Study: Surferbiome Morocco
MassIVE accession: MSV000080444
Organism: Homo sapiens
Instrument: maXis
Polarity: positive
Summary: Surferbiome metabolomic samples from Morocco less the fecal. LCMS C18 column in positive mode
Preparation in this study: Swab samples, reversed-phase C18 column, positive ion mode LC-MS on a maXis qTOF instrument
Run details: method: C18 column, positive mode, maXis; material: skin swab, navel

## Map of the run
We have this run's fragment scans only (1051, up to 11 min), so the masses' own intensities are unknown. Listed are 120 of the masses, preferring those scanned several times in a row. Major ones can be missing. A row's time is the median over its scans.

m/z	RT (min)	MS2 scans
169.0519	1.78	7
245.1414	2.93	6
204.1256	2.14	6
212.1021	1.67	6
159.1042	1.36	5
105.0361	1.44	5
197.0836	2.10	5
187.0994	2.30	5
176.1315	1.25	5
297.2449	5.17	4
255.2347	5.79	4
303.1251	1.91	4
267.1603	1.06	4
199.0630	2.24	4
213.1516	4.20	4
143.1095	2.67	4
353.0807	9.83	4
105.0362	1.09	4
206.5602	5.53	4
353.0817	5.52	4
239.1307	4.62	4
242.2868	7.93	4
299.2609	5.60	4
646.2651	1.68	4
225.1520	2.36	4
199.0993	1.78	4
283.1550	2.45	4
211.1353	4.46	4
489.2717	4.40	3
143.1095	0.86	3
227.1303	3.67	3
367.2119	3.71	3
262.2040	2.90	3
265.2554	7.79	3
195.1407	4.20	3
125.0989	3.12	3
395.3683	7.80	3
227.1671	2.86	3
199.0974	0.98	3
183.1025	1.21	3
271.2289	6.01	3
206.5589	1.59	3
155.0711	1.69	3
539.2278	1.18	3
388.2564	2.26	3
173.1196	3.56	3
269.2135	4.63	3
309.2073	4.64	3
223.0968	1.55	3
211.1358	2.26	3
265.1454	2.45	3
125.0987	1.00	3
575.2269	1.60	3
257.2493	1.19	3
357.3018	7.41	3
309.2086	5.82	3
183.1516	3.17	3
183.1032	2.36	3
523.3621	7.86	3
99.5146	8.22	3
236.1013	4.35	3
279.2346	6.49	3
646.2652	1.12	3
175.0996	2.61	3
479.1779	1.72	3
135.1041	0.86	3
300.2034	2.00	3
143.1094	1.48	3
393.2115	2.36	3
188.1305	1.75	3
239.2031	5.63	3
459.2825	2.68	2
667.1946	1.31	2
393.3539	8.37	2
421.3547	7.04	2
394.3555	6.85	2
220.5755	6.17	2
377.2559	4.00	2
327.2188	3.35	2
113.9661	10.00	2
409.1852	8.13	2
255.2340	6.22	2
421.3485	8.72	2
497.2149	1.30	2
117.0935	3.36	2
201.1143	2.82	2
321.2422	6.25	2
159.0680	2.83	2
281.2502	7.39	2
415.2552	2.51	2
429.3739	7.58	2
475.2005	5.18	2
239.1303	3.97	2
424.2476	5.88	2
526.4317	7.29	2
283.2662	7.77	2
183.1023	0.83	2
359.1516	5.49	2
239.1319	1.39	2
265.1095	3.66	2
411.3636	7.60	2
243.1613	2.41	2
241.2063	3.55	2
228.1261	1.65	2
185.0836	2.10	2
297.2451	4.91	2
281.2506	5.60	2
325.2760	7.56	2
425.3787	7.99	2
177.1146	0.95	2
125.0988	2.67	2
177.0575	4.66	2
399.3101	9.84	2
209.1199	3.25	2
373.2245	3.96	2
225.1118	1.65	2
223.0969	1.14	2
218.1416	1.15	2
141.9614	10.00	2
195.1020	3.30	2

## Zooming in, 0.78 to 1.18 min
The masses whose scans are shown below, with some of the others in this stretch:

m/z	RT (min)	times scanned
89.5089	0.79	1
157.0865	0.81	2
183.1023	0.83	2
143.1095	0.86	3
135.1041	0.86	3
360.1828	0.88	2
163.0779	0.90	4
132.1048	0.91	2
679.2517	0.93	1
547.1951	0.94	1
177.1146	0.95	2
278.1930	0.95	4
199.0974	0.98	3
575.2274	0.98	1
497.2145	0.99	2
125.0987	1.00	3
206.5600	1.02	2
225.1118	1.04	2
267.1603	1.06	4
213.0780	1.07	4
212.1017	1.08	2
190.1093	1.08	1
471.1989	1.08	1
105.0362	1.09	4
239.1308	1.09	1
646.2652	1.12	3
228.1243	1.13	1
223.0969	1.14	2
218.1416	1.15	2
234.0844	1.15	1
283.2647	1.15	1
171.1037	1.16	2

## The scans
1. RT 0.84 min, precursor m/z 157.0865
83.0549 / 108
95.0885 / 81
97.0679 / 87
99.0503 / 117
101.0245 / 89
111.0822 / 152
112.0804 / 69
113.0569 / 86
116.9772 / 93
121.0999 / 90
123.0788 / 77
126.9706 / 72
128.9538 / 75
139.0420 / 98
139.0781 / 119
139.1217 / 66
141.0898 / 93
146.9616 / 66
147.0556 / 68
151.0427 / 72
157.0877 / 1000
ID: Tentative composition C8H13O3+.

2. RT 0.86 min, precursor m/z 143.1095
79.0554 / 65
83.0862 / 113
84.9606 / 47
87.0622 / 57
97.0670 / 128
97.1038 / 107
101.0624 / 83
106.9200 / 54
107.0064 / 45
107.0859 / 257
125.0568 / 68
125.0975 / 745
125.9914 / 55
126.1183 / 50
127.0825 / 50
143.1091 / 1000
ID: C8H15O2+; most likely C8H14O2 as [M+H]+. No structure assigned. (p = 0.96).
Assigned peaks: m/z 143.1091 precursor; m/z 125.0975 C8H13O+; m/z 107.0859 C8H11+; m/z 97.0670 C6H9O+; m/z 83.0862 C6H11+; m/z 79.0554 C6H7+
Possible structures for C8H14O2 [M+H]+ (probability): gamma-Octanolactone, CCCCC1CCC(=O)O1 (20%); CCCC1CCCC(=O)O1 (8%); none of these (72%)

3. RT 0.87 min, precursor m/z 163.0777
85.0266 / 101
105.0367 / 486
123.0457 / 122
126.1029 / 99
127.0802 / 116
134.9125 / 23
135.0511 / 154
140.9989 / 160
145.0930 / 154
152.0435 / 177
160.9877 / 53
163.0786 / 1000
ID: Tentative composition C10H11O2+. This scan alone may not settle the call. Some main peaks are unassigned, so the spectrum may be mixed.

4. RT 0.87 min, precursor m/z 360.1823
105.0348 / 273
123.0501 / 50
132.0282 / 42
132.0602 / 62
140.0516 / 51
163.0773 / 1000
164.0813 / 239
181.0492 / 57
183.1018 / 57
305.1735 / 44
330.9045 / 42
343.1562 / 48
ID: The ion is C20H26NO5+. (p = 0.91).
Assigned peaks: m/z 343.1562 C20H23O5+; m/z 183.1018 C10H15O3+; m/z 181.0492 C9H9O4+; m/z 163.0773 C10H11O2+; m/z 140.0516 C10H6N+; m/z 105.0348 C7H5O+

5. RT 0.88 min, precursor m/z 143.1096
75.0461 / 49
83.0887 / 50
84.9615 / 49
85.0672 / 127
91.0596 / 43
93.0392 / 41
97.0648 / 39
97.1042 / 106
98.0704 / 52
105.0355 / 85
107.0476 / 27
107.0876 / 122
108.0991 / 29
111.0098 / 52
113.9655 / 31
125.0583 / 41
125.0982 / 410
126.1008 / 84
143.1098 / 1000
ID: Mass differences fit H2O to 125.0982, 2 H2O to 107.0876, CH2O2 to 97.1042, C2H4O2 to 83.0887. By mass alone: 85.0672 C5H9O+, 75.0461 C3H7O2+.

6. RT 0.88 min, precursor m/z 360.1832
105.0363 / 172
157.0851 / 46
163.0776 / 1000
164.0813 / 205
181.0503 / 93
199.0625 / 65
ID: Tentative composition C20H26NO5+. This scan alone may not settle the call. (p = 0.89).
Assigned peaks: m/z 199.0625 C9H11O5+; m/z 181.0503 C9H9O4+; m/z 163.0776 C10H11O2+

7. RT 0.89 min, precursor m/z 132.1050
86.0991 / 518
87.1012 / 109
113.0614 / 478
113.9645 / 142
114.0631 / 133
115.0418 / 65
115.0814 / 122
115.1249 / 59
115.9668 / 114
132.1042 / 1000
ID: Mass differences fit CH2O2 to 86.0991.

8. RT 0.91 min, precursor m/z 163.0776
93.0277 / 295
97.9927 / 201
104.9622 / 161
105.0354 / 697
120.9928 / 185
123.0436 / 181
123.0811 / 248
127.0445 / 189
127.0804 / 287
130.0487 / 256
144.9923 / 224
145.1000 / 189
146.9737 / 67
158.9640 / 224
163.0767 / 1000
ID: Tentative composition C10H11O2+. This scan alone may not settle the call.

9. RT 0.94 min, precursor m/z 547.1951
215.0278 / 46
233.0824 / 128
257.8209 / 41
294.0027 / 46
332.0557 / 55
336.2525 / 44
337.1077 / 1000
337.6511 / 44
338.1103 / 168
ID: Formula candidates: C26H31N2O11+, score 0.10.

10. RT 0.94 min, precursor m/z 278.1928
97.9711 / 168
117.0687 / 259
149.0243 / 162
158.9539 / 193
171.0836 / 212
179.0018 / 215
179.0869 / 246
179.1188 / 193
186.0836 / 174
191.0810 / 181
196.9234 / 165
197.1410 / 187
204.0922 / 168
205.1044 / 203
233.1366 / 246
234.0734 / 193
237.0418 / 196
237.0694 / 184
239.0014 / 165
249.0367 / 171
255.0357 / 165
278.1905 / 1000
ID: Tentative composition C20H24N+. This scan alone may not settle the call. Some main peaks are unassigned, so the spectrum may be mixed.

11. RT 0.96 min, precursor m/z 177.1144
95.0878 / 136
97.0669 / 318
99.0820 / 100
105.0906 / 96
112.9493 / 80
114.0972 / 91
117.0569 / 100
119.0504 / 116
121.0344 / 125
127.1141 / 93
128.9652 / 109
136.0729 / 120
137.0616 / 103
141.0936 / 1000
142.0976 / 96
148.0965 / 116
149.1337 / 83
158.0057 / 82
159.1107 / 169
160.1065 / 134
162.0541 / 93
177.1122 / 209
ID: C8H17O4+; most likely C8H16O4 as [M+H]+. No structure assigned. This scan alone may not settle the call. (p = 0.92).
Assigned peaks: m/z 177.1122 precursor; m/z 141.0936 C8H13O2+; m/z 117.0569 C5H9O3+; m/z 105.0906 C5H13O2+; m/z 99.0820 C6H11O+; m/z 97.0669 C6H9O+; m/z 95.0878 C7H11+
Possible structures for C8H16O4 [M+H]+ (probability): CC(O)C1(O)CCC(O)OC1C (in silico) (7%); 2,3-Dihydropyrenophorolic acid, CC(O)CCC(O)CCC(=O)O (4%); none of these (89%)

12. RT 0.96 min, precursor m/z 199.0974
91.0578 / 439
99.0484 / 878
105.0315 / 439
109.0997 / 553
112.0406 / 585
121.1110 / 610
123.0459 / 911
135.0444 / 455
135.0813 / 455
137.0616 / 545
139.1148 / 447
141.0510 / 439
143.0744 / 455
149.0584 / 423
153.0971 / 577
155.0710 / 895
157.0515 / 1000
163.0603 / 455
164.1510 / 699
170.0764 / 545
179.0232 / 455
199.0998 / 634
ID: Elutes with scan 11, and the two masses fit one molecule, C8H16O4, as [M+H]+ there and [M+Na]+ here. Without that clue: Tentative composition C10H15O4+. Some main peaks are unassigned, so the spectrum may be mixed.

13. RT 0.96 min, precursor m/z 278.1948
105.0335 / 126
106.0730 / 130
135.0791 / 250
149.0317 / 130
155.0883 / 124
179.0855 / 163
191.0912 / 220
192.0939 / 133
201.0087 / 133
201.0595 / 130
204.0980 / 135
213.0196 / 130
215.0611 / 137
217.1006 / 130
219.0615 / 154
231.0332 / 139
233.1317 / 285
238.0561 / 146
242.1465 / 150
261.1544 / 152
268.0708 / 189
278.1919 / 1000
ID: Tentative composition C20H24N+. This scan alone may not settle the call. Some main peaks are unassigned, so the spectrum may be mixed.

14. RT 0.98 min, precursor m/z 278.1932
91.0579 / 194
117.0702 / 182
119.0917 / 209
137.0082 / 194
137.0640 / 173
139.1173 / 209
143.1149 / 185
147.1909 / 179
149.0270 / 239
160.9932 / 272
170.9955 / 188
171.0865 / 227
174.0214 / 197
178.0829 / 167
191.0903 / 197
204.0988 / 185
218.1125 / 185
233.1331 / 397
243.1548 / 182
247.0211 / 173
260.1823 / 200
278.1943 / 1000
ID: Tentative composition C20H24N+. This scan alone may not settle the call. Some main peaks are unassigned, so the spectrum may be mixed.

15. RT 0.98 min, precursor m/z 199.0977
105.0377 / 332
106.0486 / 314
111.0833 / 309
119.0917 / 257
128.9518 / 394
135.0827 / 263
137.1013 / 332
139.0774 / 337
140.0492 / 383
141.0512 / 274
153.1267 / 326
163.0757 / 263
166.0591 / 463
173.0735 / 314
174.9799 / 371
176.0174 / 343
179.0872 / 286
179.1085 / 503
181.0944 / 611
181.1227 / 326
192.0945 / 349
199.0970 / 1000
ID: Comes out with scan 11, and the two masses fit one molecule, C8H16O4, as [M+H]+ there and [M+Na]+ here. From this scan alone: Tentative composition C10H15O4+. This scan alone may not settle the call. Some main peaks are unassigned, so the spectrum may be mixed.

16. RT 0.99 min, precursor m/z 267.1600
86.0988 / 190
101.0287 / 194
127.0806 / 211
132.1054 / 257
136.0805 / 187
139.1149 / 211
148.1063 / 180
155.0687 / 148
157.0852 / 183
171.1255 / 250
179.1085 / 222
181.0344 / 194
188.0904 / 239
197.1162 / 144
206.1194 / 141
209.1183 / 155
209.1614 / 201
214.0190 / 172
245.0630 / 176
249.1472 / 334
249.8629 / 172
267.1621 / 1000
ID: Tentative composition C15H23O4+. This scan alone may not settle the call. Some main peaks are unassigned, so the spectrum may be mixed.

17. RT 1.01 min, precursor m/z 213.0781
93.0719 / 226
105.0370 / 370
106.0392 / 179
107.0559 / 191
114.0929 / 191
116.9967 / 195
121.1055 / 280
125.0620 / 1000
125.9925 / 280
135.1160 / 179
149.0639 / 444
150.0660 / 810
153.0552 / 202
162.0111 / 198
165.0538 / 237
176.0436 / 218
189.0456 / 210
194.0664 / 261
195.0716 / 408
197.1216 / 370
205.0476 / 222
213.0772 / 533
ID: Tentative composition C10H13O5+. Some main peaks are unassigned, so the spectrum may be mixed.

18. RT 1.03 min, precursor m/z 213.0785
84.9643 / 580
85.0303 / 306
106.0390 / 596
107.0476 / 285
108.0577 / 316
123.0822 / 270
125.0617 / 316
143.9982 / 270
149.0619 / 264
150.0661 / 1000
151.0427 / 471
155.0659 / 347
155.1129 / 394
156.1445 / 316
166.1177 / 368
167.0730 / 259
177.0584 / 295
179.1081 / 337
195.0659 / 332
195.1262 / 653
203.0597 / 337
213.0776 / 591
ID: Tentative composition C10H13O5+. This scan alone may not settle the call. Some main peaks are unassigned, so the spectrum may be mixed.

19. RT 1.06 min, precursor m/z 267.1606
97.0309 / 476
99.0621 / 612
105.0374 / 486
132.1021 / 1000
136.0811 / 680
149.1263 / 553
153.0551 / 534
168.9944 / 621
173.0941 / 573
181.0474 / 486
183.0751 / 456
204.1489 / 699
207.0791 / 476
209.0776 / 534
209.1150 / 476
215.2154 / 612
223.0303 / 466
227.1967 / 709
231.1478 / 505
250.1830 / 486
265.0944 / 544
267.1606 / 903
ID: Tentative composition C15H23O4+. This scan alone may not settle the call. Some main peaks are unassigned, so the spectrum may be mixed.

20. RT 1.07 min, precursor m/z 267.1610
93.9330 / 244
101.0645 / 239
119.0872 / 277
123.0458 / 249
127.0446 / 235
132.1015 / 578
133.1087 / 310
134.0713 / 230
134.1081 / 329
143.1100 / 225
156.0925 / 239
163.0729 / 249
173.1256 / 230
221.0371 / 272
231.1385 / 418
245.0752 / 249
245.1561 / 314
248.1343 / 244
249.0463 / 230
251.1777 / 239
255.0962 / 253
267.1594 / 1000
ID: Tentative composition C15H23O4+. Some main peaks are unassigned, so the spectrum may be mixed.

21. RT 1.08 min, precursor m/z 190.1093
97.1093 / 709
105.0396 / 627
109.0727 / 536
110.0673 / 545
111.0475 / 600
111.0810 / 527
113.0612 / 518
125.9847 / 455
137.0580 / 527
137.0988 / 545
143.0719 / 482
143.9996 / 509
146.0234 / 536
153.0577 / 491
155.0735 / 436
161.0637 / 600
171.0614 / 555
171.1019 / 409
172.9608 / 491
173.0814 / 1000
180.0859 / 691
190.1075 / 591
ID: Tentative composition C8H16NO4+. Some main peaks are unassigned, so the spectrum may be mixed.

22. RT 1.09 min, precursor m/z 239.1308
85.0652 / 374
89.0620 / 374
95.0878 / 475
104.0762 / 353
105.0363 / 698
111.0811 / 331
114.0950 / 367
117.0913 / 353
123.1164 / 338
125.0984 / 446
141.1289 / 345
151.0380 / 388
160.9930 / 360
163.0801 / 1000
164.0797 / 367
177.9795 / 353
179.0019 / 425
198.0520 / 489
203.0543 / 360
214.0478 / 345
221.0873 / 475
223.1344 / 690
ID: Tentative composition C13H19O4+. This scan alone may not settle the call. Some main peaks are unassigned, so the spectrum may be mixed.

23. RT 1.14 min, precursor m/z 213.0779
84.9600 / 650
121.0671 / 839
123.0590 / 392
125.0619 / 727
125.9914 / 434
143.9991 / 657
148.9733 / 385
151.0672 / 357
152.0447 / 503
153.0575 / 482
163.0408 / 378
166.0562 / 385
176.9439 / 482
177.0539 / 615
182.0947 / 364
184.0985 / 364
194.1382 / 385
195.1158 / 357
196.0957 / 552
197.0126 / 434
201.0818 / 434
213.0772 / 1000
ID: Tentative composition C10H13O5+. Some main peaks are unassigned, so the spectrum may be mixed.

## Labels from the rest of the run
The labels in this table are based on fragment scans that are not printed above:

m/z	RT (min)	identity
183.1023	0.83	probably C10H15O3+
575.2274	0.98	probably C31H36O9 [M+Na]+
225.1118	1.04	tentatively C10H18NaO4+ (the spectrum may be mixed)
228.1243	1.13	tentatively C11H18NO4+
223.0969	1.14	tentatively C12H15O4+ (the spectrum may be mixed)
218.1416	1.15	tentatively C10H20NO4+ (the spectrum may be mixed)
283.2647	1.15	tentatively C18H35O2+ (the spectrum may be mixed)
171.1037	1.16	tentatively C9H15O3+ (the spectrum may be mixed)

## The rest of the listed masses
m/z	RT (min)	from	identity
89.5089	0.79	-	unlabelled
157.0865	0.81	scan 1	tentatively C8H13O3+
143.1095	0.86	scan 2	probably C8H14O2 [M+H]+
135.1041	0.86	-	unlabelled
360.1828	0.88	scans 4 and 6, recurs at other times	C20H26NO5+ (perhaps background, or a peak's tail)
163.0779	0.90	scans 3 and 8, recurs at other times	tentatively C10H11O2+ (the spectrum may be mixed) (perhaps background, or a peak's tail)
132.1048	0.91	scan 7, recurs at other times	unlabelled (perhaps background, or a peak's tail)
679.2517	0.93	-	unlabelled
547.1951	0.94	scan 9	unlabelled
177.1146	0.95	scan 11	probably C8H16O4 [M+H]+
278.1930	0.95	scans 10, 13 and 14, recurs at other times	tentatively C20H24N+ (the spectrum may be mixed) (perhaps background, or a peak's tail)
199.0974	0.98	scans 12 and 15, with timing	tentatively C10H15O4+ (the spectrum may be mixed), though it may just be [M+Na]+ of the molecule that gives 177.1146 (C8H16O4)
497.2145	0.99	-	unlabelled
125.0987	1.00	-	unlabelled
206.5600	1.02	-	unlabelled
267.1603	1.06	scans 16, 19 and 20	tentatively C15H23O4+ (the spectrum may be mixed)
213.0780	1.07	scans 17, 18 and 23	tentatively C10H13O5+ (the spectrum may be mixed)
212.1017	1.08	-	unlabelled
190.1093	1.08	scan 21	tentatively C8H16NO4+ (the spectrum may be mixed)
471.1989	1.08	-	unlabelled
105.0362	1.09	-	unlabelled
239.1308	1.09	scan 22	tentatively C13H19O4+ (the spectrum may be mixed)
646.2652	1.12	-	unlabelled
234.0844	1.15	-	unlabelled